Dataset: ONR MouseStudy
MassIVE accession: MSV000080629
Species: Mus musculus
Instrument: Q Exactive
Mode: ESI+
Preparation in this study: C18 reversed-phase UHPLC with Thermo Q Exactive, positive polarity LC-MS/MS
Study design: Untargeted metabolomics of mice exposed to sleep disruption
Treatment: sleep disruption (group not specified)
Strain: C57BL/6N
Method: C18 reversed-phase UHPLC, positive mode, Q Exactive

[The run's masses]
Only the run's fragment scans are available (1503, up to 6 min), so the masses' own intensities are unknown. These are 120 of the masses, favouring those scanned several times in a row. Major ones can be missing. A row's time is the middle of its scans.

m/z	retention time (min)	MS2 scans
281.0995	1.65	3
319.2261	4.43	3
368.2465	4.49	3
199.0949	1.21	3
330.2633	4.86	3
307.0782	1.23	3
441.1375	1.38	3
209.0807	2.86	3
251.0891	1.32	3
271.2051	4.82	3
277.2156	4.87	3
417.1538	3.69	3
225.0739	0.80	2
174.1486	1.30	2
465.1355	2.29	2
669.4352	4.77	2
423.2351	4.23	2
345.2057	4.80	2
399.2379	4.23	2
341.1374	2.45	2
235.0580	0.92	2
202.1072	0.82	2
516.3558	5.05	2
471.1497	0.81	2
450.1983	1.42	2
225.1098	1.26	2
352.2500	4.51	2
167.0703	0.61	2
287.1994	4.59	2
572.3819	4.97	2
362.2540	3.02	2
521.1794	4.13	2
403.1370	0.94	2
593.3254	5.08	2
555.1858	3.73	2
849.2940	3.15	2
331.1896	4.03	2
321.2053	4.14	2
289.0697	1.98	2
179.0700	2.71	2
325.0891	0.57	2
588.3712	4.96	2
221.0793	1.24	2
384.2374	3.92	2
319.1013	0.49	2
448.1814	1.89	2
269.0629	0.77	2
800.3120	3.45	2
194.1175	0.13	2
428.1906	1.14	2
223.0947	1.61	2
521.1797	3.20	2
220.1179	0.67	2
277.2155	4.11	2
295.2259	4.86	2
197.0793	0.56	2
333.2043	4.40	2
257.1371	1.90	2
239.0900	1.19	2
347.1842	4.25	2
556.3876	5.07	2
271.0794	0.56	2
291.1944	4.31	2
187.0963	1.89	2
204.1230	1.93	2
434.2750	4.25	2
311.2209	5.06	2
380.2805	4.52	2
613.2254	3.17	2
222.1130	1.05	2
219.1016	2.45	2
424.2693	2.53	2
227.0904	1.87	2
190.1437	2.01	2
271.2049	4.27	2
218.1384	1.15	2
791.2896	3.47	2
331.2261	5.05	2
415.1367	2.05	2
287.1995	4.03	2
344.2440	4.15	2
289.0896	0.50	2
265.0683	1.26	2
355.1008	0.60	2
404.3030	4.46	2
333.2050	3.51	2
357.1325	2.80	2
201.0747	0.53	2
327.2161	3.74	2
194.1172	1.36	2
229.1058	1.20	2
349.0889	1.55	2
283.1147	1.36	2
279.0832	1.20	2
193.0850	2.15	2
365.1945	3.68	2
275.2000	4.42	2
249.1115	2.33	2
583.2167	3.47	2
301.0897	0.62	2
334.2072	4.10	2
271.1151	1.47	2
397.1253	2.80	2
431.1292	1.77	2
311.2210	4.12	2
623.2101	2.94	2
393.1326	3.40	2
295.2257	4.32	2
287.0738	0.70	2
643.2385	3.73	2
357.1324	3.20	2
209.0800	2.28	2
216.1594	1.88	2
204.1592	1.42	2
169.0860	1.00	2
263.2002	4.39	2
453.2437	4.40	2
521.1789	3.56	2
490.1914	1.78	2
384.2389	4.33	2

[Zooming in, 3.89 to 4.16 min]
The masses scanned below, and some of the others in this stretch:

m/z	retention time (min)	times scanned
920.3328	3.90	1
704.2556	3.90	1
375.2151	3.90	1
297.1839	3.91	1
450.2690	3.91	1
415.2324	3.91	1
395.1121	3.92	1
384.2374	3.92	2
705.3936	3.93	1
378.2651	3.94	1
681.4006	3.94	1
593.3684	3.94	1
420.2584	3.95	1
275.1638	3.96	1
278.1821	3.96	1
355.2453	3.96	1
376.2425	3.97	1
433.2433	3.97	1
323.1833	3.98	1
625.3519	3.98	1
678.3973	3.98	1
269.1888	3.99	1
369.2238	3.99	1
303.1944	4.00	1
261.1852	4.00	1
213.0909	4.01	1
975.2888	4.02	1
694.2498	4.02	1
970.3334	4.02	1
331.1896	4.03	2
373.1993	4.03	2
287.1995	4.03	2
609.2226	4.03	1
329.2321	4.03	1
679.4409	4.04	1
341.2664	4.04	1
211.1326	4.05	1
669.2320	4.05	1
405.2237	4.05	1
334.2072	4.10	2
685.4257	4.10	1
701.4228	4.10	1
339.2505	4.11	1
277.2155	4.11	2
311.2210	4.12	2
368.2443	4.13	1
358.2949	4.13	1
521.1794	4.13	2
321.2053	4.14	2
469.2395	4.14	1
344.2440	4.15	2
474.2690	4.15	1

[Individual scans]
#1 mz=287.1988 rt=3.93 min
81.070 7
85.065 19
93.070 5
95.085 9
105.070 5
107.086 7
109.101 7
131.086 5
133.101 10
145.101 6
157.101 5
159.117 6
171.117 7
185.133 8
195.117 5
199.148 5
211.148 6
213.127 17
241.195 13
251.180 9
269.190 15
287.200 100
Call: The ion is C19H27O2+. May be an in-source fragment. Estimated probability 1.00.
Fragment ions:
  81.070 = C6H9+
  85.065 = C5H9O+
  93.070 = C7H9+ (loss of C12H18O2)
  95.085 = C7H11+ (loss of C12H16O2)
  105.070 = C8H9+ (loss of C11H18O2)
  107.086 = C8H11+ (loss of C11H16O2)
  109.101 = C8H13+ (loss of C11H14O2)
  131.086 = C10H11+ (loss of C9H16O2)
  133.101 = C10H13+ (loss of C9H14O2)
  145.101 = C11H13+ (loss of C8H14O2)
  157.101 = C12H13+ (loss of C7H14O2)
  159.117 = C12H15+ (loss of C7H12O2)
  171.117 = C13H15+ (loss of C6H12O2)
  185.133 = C14H17+ (loss of C5H10O2)
  199.148 = C15H19+ (loss of C4H8O2)
  211.148 = C16H19+ (loss of C3H8O2)
  213.127 = C15H17O+ (loss of C4H10O)
  241.195 = C18H25+ (loss of CH2O2)
  251.180 = C19H23+ (loss of 2 H2O)
  269.190 = C19H25O+ (loss of H2O)
  287.200 = precursor

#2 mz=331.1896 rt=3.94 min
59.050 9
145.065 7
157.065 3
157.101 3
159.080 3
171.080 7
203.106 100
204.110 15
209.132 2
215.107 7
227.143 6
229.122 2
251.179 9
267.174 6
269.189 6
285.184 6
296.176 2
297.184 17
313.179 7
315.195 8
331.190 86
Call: The ion is C20H27O4+. Estimated probability 1.00.
Fragment ions:
  59.050 = C3H7O+
  145.065 = C10H9O+ (loss of C10H18O3)
  171.080 = C12H11O+ (loss of C8H16O3)
  203.106 = C13H15O2+ (loss of C7H12O2)
  215.107 = C14H15O2+ (loss of C6H12O2)
  227.143 = C16H19O+ (loss of C4H8O3)
  251.179 = C19H23+ (loss of CH4O4)
  267.174 = C19H23O+ (loss of CH2O2 + H2O)
  269.189 = C19H25O+ (loss of CH2O3)
  285.184 = C19H25O2+ (loss of CH2O2)
  313.179 = C20H25O3+ (loss of H2O)
  331.190 = precursor

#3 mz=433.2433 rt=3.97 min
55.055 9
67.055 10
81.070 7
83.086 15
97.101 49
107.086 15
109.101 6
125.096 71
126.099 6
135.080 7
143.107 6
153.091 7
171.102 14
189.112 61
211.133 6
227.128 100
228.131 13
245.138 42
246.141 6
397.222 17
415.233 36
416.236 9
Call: Ion formula probably C21H37O9+.
Fragment ions:
  55.055 = C4H7+
  67.055 = C5H7+
  81.070 = C6H9+
  83.086 = C6H11+
  97.101 = C7H13+
  107.086 = C8H11+
  109.101 = C8H13+
  125.096 = C8H13O+
  135.080 = C9H11O+
  143.107 = C8H15O2+
  153.091 = C9H13O2+
  171.102 = C9H15O3+
  189.112 = C9H17O4+
  211.133 = C12H19O3+
  227.128 = C12H19O4+
  245.138 = C12H21O5+ (loss of C9H16O4)
  397.222 = C21H33O7+ (loss of 2 H2O)
  415.233 = C21H35O8+ (loss of H2O)

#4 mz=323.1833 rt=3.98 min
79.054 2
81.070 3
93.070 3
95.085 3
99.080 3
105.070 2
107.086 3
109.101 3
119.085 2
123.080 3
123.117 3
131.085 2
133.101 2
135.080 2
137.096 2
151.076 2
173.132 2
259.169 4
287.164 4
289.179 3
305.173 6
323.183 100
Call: Ion formula probably C18H27O5+. Estimated probability 0.83.
Fragment ions:
  79.054 = C6H7+
  81.070 = C6H9+
  93.070 = C7H9+
  95.085 = C7H11+
  99.080 = C6H11O+
  105.070 = C8H9+
  107.086 = C8H11+
  109.101 = C8H13+
  119.085 = C9H11+
  123.080 = C8H11O+
  123.117 = C9H15+
  131.085 = C10H11+ (loss of C8H16O5)
  133.101 = C10H13+ (loss of C8H14O5)
  135.080 = C9H11O+ (loss of C9H16O4)
  137.096 = C9H13O+ (loss of C9H14O4)
  151.076 = C9H11O2+ (loss of C9H16O3)
  173.132 = C13H17+ (loss of C5H10O5)
  259.169 = C17H23O2+ (loss of CH2O2 + H2O)
  287.164 = C18H23O3+ (loss of 2 H2O)
  305.173 = C18H25O4+ (loss of H2O)
  323.183 = precursor

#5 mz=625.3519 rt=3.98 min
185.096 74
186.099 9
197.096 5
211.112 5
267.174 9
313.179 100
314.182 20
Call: The ion is C40H49O6+. Estimated probability 0.97.
Fragment ions:
  185.096 = C13H13O+
  197.096 = C14H13O+
  211.112 = C15H15O+
  267.174 = C19H23O+
  313.179 = C20H25O3+

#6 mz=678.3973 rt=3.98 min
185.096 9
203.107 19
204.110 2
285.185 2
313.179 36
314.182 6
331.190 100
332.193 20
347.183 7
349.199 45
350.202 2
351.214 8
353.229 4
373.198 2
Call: Ion formula probably C40H56NO8+. Another ion of the same compound would help confirm this. Estimated probability 0.75.
Fragment ions:
  185.096 = C13H13O+
  203.107 = C13H15O2+
  313.179 = C20H25O3+
  331.190 = C20H27O4+
  347.183 = C20H27O5+
  349.199 = C20H29O5+
  351.214 = C20H31O5+

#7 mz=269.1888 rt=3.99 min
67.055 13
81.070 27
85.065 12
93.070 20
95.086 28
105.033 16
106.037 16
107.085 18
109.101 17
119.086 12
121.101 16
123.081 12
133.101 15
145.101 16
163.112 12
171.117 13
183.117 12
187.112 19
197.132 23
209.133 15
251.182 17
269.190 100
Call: The ion is C19H25O+. Estimated probability 1.00.
Fragment ions:
  67.055 = C5H7+
  81.070 = C6H9+ (loss of C13H16O)
  85.065 = C5H9O+ (loss of C14H16)
  93.070 = C7H9+ (loss of C12H16O)
  95.086 = C7H11+ (loss of C12H14O)
  105.033 = C7H5O+ (loss of C12H20)
  107.085 = C8H11+ (loss of C11H14O)
  109.101 = C8H13+ (loss of C11H12O)
  119.086 = C9H11+ (loss of C10H14O)
  121.101 = C9H13+ (loss of C10H12O)
  123.081 = C8H11O+ (loss of C11H14)
  133.101 = C10H13+ (loss of C9H12O)
  145.101 = C11H13+ (loss of C8H12O)
  163.112 = C11H15O+ (loss of C8H10)
  171.117 = C13H15+ (loss of C6H10O)
  183.117 = C14H15+ (loss of C5H10O)
  187.112 = C13H15O+ (loss of C6H10)
  197.132 = C15H17+ (loss of C4H8O)
  209.133 = C16H17+ (loss of C3H8O)
  269.190 = precursor

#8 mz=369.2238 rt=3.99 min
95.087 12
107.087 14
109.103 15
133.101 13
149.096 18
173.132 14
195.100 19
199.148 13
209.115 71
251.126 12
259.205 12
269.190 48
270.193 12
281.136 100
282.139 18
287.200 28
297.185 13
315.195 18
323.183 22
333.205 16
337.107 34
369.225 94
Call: C18H34NaO6+; most likely C18H34O6 as [M+Na]+. No structure assigned. Estimated probability 0.98.
Fragment ions:
  133.101 = C10H13+
  149.096 = C10H13O+
  173.132 = C13H17+
  195.100 = C9H16NaO3+ (loss of C9H18O3)
  199.148 = C15H19+
  209.115 = C10H18NaO3+ (loss of C8H16O3)
  251.126 = C12H20NaO4+ (loss of C6H14O2)
  281.136 = C13H22NaO5+ (loss of C5H12O)
  323.183 = C16H28NaO5+ (loss of C2H6O)
  369.225 = precursor

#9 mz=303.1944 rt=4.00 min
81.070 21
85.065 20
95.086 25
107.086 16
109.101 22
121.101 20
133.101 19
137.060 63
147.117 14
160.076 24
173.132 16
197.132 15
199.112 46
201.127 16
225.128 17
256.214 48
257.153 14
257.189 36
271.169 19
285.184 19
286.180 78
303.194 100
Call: The ion is C19H27O3+. Estimated probability 0.99.
Fragment ions:
  81.070 = C6H9+
  85.065 = C5H9O+
  95.086 = C7H11+
  107.086 = C8H11+ (loss of C11H16O3)
  109.101 = C8H13+ (loss of C11H14O3)
  121.101 = C9H13+ (loss of C10H14O3)
  133.101 = C10H13+ (loss of C9H14O3)
  137.060 = C8H9O2+ (loss of C11H18O)
  147.117 = C11H15+ (loss of C8H12O3)
  173.132 = C13H17+ (loss of C6H10O3)
  197.132 = C15H17+ (loss of C4H10O3)
  199.112 = C14H15O+ (loss of C5H12O2)
  201.127 = C14H17O+ (loss of C5H10O2)
  225.128 = C16H17O+
  257.153 = C17H21O2+ (loss of C2H6O)
  257.189 = C18H25O+ (loss of CH2O2)
  271.169 = C18H23O2+ (loss of CH4O)
  285.184 = C19H25O2+ (loss of H2O)
  303.194 = precursor

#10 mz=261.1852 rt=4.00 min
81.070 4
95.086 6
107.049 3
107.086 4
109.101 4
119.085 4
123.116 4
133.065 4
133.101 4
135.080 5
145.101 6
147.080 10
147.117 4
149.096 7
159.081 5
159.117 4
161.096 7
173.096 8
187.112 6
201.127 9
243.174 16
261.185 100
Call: The ion is C17H25O2+. Estimated probability 0.99.
Fragment ions:
  81.070 = C6H9+ (loss of C11H16O2)
  95.086 = C7H11+ (loss of C10H14O2)
  107.049 = C7H7O+ (loss of C10H18O)
  107.086 = C8H11+ (loss of C9H14O2)
  109.101 = C8H13+ (loss of C9H12O2)
  119.085 = C9H11+ (loss of C8H14O2)
  123.116 = C9H15+ (loss of C8H10O2)
  133.065 = C9H9O+ (loss of C8H16O)
  133.101 = C10H13+ (loss of C7H12O2)
  135.080 = C9H11O+ (loss of C8H14O)
  145.101 = C11H13+ (loss of C6H12O2)
  147.080 = C10H11O+ (loss of C7H14O)
  147.117 = C11H15+ (loss of C6H10O2)
  149.096 = C10H13O+ (loss of C7H12O)
  159.081 = C11H11O+ (loss of C6H14O)
  159.117 = C12H15+ (loss of C5H10O2)
  161.096 = C11H13O+ (loss of C6H12O)
  173.096 = C12H13O+ (loss of C5H12O)
  187.112 = C13H15O+ (loss of C4H10O)
  201.127 = C14H17O+ (loss of C3H8O)
  243.174 = C17H23O+ (loss of H2O)
  261.185 = precursor

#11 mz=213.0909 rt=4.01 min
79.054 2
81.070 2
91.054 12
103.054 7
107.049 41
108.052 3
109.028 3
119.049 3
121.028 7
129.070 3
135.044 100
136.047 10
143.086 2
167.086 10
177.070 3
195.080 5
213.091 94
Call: The ion is C14H13O2+. Estimated probability 1.00.
Fragment ions:
  91.054 = C7H7+ (loss of C7H6O2)
  103.054 = C8H7+ (loss of C6H6O2)
  107.049 = C7H7O+ (loss of C7H6O)
  121.028 = C7H5O2+ (loss of C7H8)
  135.044 = C8H7O2+ (loss of C6H6)
  167.086 = C13H11+ (loss of CH2O2)
  195.080 = C14H11O+ (loss of H2O)
  213.091 = precursor

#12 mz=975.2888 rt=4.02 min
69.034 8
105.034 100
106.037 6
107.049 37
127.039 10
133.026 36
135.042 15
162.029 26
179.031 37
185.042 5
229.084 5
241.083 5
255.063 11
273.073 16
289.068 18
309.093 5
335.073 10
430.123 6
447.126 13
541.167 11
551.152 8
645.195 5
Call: Ion formula probably C47H52NaO21+. Estimated probability 0.56.
Fragment ions:
  69.034 = C4H5O+
  105.034 = C7H5O+
  107.049 = C7H7O+
  127.039 = C6H7O3+
  133.026 = C6H6NaO2+
  135.042 = C6H8NaO2+
  162.029 = C7H7NaO3+•
  179.031 = C7H8NaO4+
  185.042 = C6H10NaO5+
  229.084 = C12H14NaO3+
  241.083 = C13H14NaO3+
  255.063 = C13H12NaO4+
  273.073 = C13H14NaO5+
  289.068 = C13H14NaO6+
  309.093 = C13H18NaO7+
  335.073 = C14H16NaO8+

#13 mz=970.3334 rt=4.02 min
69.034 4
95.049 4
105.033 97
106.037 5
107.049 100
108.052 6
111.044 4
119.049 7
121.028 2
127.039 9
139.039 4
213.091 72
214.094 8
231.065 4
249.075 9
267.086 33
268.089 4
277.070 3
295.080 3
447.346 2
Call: C47H56NO21+; most likely C47H52O21 as [M+NH4]+. No structure assigned. Estimated probability 0.86.
Fragment ions:
  69.034 = C4H5O+
  105.033 = C7H5O+
  107.049 = C7H7O+
  119.049 = C8H7O+
  127.039 = C6H7O3+
  213.091 = C14H13O2+
  231.065 = C13H11O4+
  249.075 = C13H13O5+
  267.086 = C13H15O6+

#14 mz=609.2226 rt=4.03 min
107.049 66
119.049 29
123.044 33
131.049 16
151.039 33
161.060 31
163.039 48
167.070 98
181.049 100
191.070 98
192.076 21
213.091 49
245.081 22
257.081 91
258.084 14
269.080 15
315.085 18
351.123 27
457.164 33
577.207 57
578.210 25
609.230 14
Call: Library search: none. Candidate ion formulas, none certain: C23H37N4O15+, score 0.14.

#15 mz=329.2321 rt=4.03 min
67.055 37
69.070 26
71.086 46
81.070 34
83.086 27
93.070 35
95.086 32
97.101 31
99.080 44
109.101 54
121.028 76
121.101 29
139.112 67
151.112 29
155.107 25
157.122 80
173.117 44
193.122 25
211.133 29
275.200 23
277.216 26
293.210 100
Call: C18H33O5+; most likely C18H32O5 as [M+H]+. No structure assigned. Estimated probability 0.83.
Fragment ions:
  67.055 = C5H7+
  69.070 = C5H9+
  71.086 = C5H11+
  81.070 = C6H9+
  83.086 = C6H11+
  93.070 = C7H9+
  95.086 = C7H11+
  97.101 = C7H13+
  99.080 = C6H11O+
  109.101 = C8H13+
  121.028 = C7H5O2+
  121.101 = C9H13+
  139.112 = C9H15O+ (loss of C9H18O4)
  151.112 = C10H15O+ (loss of C8H18O4)
  155.107 = C9H15O2+ (loss of C9H18O3)
  157.122 = C9H17O2+ (loss of C9H16O3)
  173.117 = C9H17O3+ (loss of C9H16O2)
  211.133 = C12H19O3+ (loss of C6H14O2)
  275.200 = C18H27O2+ (loss of 3 H2O)
  293.210 = C18H29O3+ (loss of 2 H2O)

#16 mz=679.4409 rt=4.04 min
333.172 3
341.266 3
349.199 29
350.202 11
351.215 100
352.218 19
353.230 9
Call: Appears at about the same time as scan 15, and together they fit one molecule, C18H32O5, as [M+H]+ there and [2M+Na]+ here. Going by this scan only: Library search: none. Candidate ion formulas, none certain: C38H63O10+, score 0.31.

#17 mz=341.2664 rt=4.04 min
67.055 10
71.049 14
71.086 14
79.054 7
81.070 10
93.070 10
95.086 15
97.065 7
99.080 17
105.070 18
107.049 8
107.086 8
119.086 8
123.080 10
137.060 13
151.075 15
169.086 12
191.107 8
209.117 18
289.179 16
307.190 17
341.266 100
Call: Ion formula probably C20H37O4+. This scan alone may not settle the call. Estimated probability 0.77.
Fragment ions:
  67.055 = C5H7+
  71.049 = C4H7O+
  71.086 = C5H11+
  79.054 = C6H7+
  81.070 = C6H9+
  93.070 = C7H9+
  95.086 = C7H11+
  97.065 = C6H9O+
  99.080 = C6H11O+
  105.070 = C8H9+
  107.049 = C7H7O+
  107.086 = C8H11+
  119.086 = C9H11+
  123.080 = C8H11O+
  137.060 = C8H9O2+
  151.075 = C9H11O2+
  169.086 = C9H13O3+ (loss of C11H24O)
  341.266 = precursor

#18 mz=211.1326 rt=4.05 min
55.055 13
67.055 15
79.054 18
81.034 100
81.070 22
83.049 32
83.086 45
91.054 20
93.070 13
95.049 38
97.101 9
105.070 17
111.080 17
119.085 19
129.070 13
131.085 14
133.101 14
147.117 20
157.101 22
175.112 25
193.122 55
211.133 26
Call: The ion is C12H19O3+. Estimated probability 1.00.
Fragment ions:
  55.055 = C4H7+ (loss of C8H12O3)
  67.055 = C5H7+ (loss of C7H12O3)
  79.054 = C6H7+ (loss of C6H12O3)
  81.034 = C5H5O+ (loss of C7H14O2)
  81.070 = C6H9+ (loss of C6H10O3)
  83.049 = C5H7O+ (loss of C7H12O2)
  83.086 = C6H11+ (loss of C6H8O3)
  91.054 = C7H7+ (loss of C5H12O3)
  93.070 = C7H9+ (loss of C5H10O3)
  95.049 = C6H7O+ (loss of C6H12O2)
  97.101 = C7H13+ (loss of C5H6O3)
  105.070 = C8H9+ (loss of C4H10O3)
  111.080 = C7H11O+ (loss of C5H8O2)
  119.085 = C9H11+ (loss of C3H8O3)
  129.070 = C10H9+
  131.085 = C10H11+
  133.101 = C10H13+ (loss of C2H6O3)
  147.117 = C11H15+ (loss of CH2O2 + H2O)
  157.101 = C12H13+ (loss of 3 H2O)
  175.112 = C12H15O+ (loss of 2 H2O)
  193.122 = C12H17O2+ (loss of H2O)
  211.133 = precursor

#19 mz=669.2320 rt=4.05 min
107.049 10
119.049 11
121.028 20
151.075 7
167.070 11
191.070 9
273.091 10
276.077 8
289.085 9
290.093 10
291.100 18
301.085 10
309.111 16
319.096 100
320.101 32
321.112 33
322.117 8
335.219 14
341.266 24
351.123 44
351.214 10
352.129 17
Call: Ion formula probably C38H37O11+. Estimated probability 0.67.
Fragment ions:
  107.049 = C7H7O+
  119.049 = C8H7O+
  121.028 = C7H5O2+
  151.075 = C9H11O2+
  167.070 = C9H11O3+
  191.070 = C11H11O3+
  273.091 = C19H13O2+
  289.085 = C19H13O3+
  290.093 = C19H14O3+•
  291.100 = C19H15O3+
  301.085 = C20H13O3+
  309.111 = C19H17O4+
  319.096 = C20H15O4+
  321.112 = C20H17O4+
  351.123 = C21H19O5+

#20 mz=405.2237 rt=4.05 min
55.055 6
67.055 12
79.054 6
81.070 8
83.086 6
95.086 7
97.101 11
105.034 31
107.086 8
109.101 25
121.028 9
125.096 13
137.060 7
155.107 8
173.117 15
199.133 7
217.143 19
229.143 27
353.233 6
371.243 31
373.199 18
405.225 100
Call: C21H34NaO6+; most likely C21H34O6 as [M+Na]+. No structure assigned. Estimated probability 0.77.
Fragment ions:
  55.055 = C4H7+
  67.055 = C5H7+
  79.054 = C6H7+
  81.070 = C6H9+
  83.086 = C6H11+
  95.086 = C7H11+
  97.101 = C7H13+
  105.034 = C7H5O+
  107.086 = C8H11+
  109.101 = C8H13+
  121.028 = C7H5O2+
  125.096 = C8H13O+
  137.060 = C8H9O2+
  155.107 = C9H15O2+
  173.117 = C9H17O3+
  199.133 = C11H19O3+
  217.143 = C11H21O4+ (loss of C10H13NaO2)
  229.143 = C12H21O4+ (loss of C9H13NaO2)
  353.233 = C20H33O5+ (loss of CHNaO)
  373.199 = C20H30NaO5+ (loss of CH4O)
  405.225 = precursor

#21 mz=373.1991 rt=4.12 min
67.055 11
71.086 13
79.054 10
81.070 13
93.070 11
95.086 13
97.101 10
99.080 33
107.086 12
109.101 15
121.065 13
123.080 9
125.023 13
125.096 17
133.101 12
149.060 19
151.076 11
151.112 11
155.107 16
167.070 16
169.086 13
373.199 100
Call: C20H30NaO5+; most likely C20H30O5 as [M+Na]+. No structure assigned. Estimated probability 0.92.
Fragment ions:
  67.055 = C5H7+
  71.086 = C5H11+
  79.054 = C6H7+
  81.070 = C6H9+
  93.070 = C7H9+
  95.086 = C7H11+
  97.101 = C7H13+
  99.080 = C6H11O+
  107.086 = C8H11+
  109.101 = C8H13+
  121.065 = C8H9O+
  123.080 = C8H11O+
  125.023 = C6H5O3+
  125.096 = C8H13O+
  133.101 = C10H13+
  149.060 = C9H9O2+
  151.076 = C9H11O2+
  151.112 = C10H15O+
  155.107 = C9H15O2+
  167.070 = C9H11O3+
  169.086 = C9H13O3+
  373.199 = precursor

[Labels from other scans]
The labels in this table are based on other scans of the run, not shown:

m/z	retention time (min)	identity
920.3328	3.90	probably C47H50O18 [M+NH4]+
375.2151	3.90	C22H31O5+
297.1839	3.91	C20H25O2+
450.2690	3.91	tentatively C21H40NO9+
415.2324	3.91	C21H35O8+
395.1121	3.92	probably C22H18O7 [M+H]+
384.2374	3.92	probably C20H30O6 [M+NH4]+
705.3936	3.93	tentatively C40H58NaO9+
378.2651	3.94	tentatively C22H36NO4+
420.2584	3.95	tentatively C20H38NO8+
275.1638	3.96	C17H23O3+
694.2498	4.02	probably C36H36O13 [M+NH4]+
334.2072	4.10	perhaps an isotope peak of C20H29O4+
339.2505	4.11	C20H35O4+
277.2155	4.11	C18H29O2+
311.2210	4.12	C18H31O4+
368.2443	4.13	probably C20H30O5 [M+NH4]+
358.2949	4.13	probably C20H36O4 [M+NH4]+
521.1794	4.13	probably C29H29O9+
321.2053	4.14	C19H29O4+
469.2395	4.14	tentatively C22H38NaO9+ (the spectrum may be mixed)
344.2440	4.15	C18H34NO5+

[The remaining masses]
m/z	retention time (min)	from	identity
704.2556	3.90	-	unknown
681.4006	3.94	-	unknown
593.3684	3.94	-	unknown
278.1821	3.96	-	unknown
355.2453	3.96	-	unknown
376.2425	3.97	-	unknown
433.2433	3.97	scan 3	tentatively C21H37O9+
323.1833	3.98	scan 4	tentatively C18H27O5+
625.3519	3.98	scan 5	C40H49O6+
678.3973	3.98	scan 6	tentatively C40H56NO8+
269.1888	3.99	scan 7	C19H25O+
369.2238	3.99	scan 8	probably C18H34O6 [M+Na]+
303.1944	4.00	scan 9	C19H27O3+
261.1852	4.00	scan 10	C17H25O2+
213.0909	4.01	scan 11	C14H13O2+
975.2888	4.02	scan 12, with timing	probably [M+Na]+ of the molecule that gives 970.3334 (C47H52O21)
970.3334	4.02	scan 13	probably C47H52O21 [M+NH4]+
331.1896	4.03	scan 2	C20H27O4+
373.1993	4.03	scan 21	probably C20H30O5 [M+Na]+
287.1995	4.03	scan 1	C19H27O2+
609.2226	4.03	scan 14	unknown
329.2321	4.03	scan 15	probably C18H32O5 [M+H]+
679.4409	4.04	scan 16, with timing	probably [2M+Na]+ of the molecule that gives 329.2321 (C18H32O5)
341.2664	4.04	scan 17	tentatively C20H37O4+
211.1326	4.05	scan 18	C12H19O3+
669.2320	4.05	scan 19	tentatively C38H37O11+
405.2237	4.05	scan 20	probably C21H34O6 [M+Na]+
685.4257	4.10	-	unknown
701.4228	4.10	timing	probably [2M+H]+ of the molecule that gives 373.1993 (C20H30O5)
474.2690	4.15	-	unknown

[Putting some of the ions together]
- At 4.02 min, 2 masses probably come from one molecule, C47H52O21: 970.3334 [M+NH4]+ and 975.2888 [M+Na]+.
- At 4.03 min, 2 masses probably come from one molecule, C20H30O5: 373.1993 [M+Na]+ and 701.4228 [2M+H]+.
- At 4.03 min, 2 masses probably come from one molecule, C18H32O5: 329.2321 [M+H]+ and 679.4409 [2M+Na]+.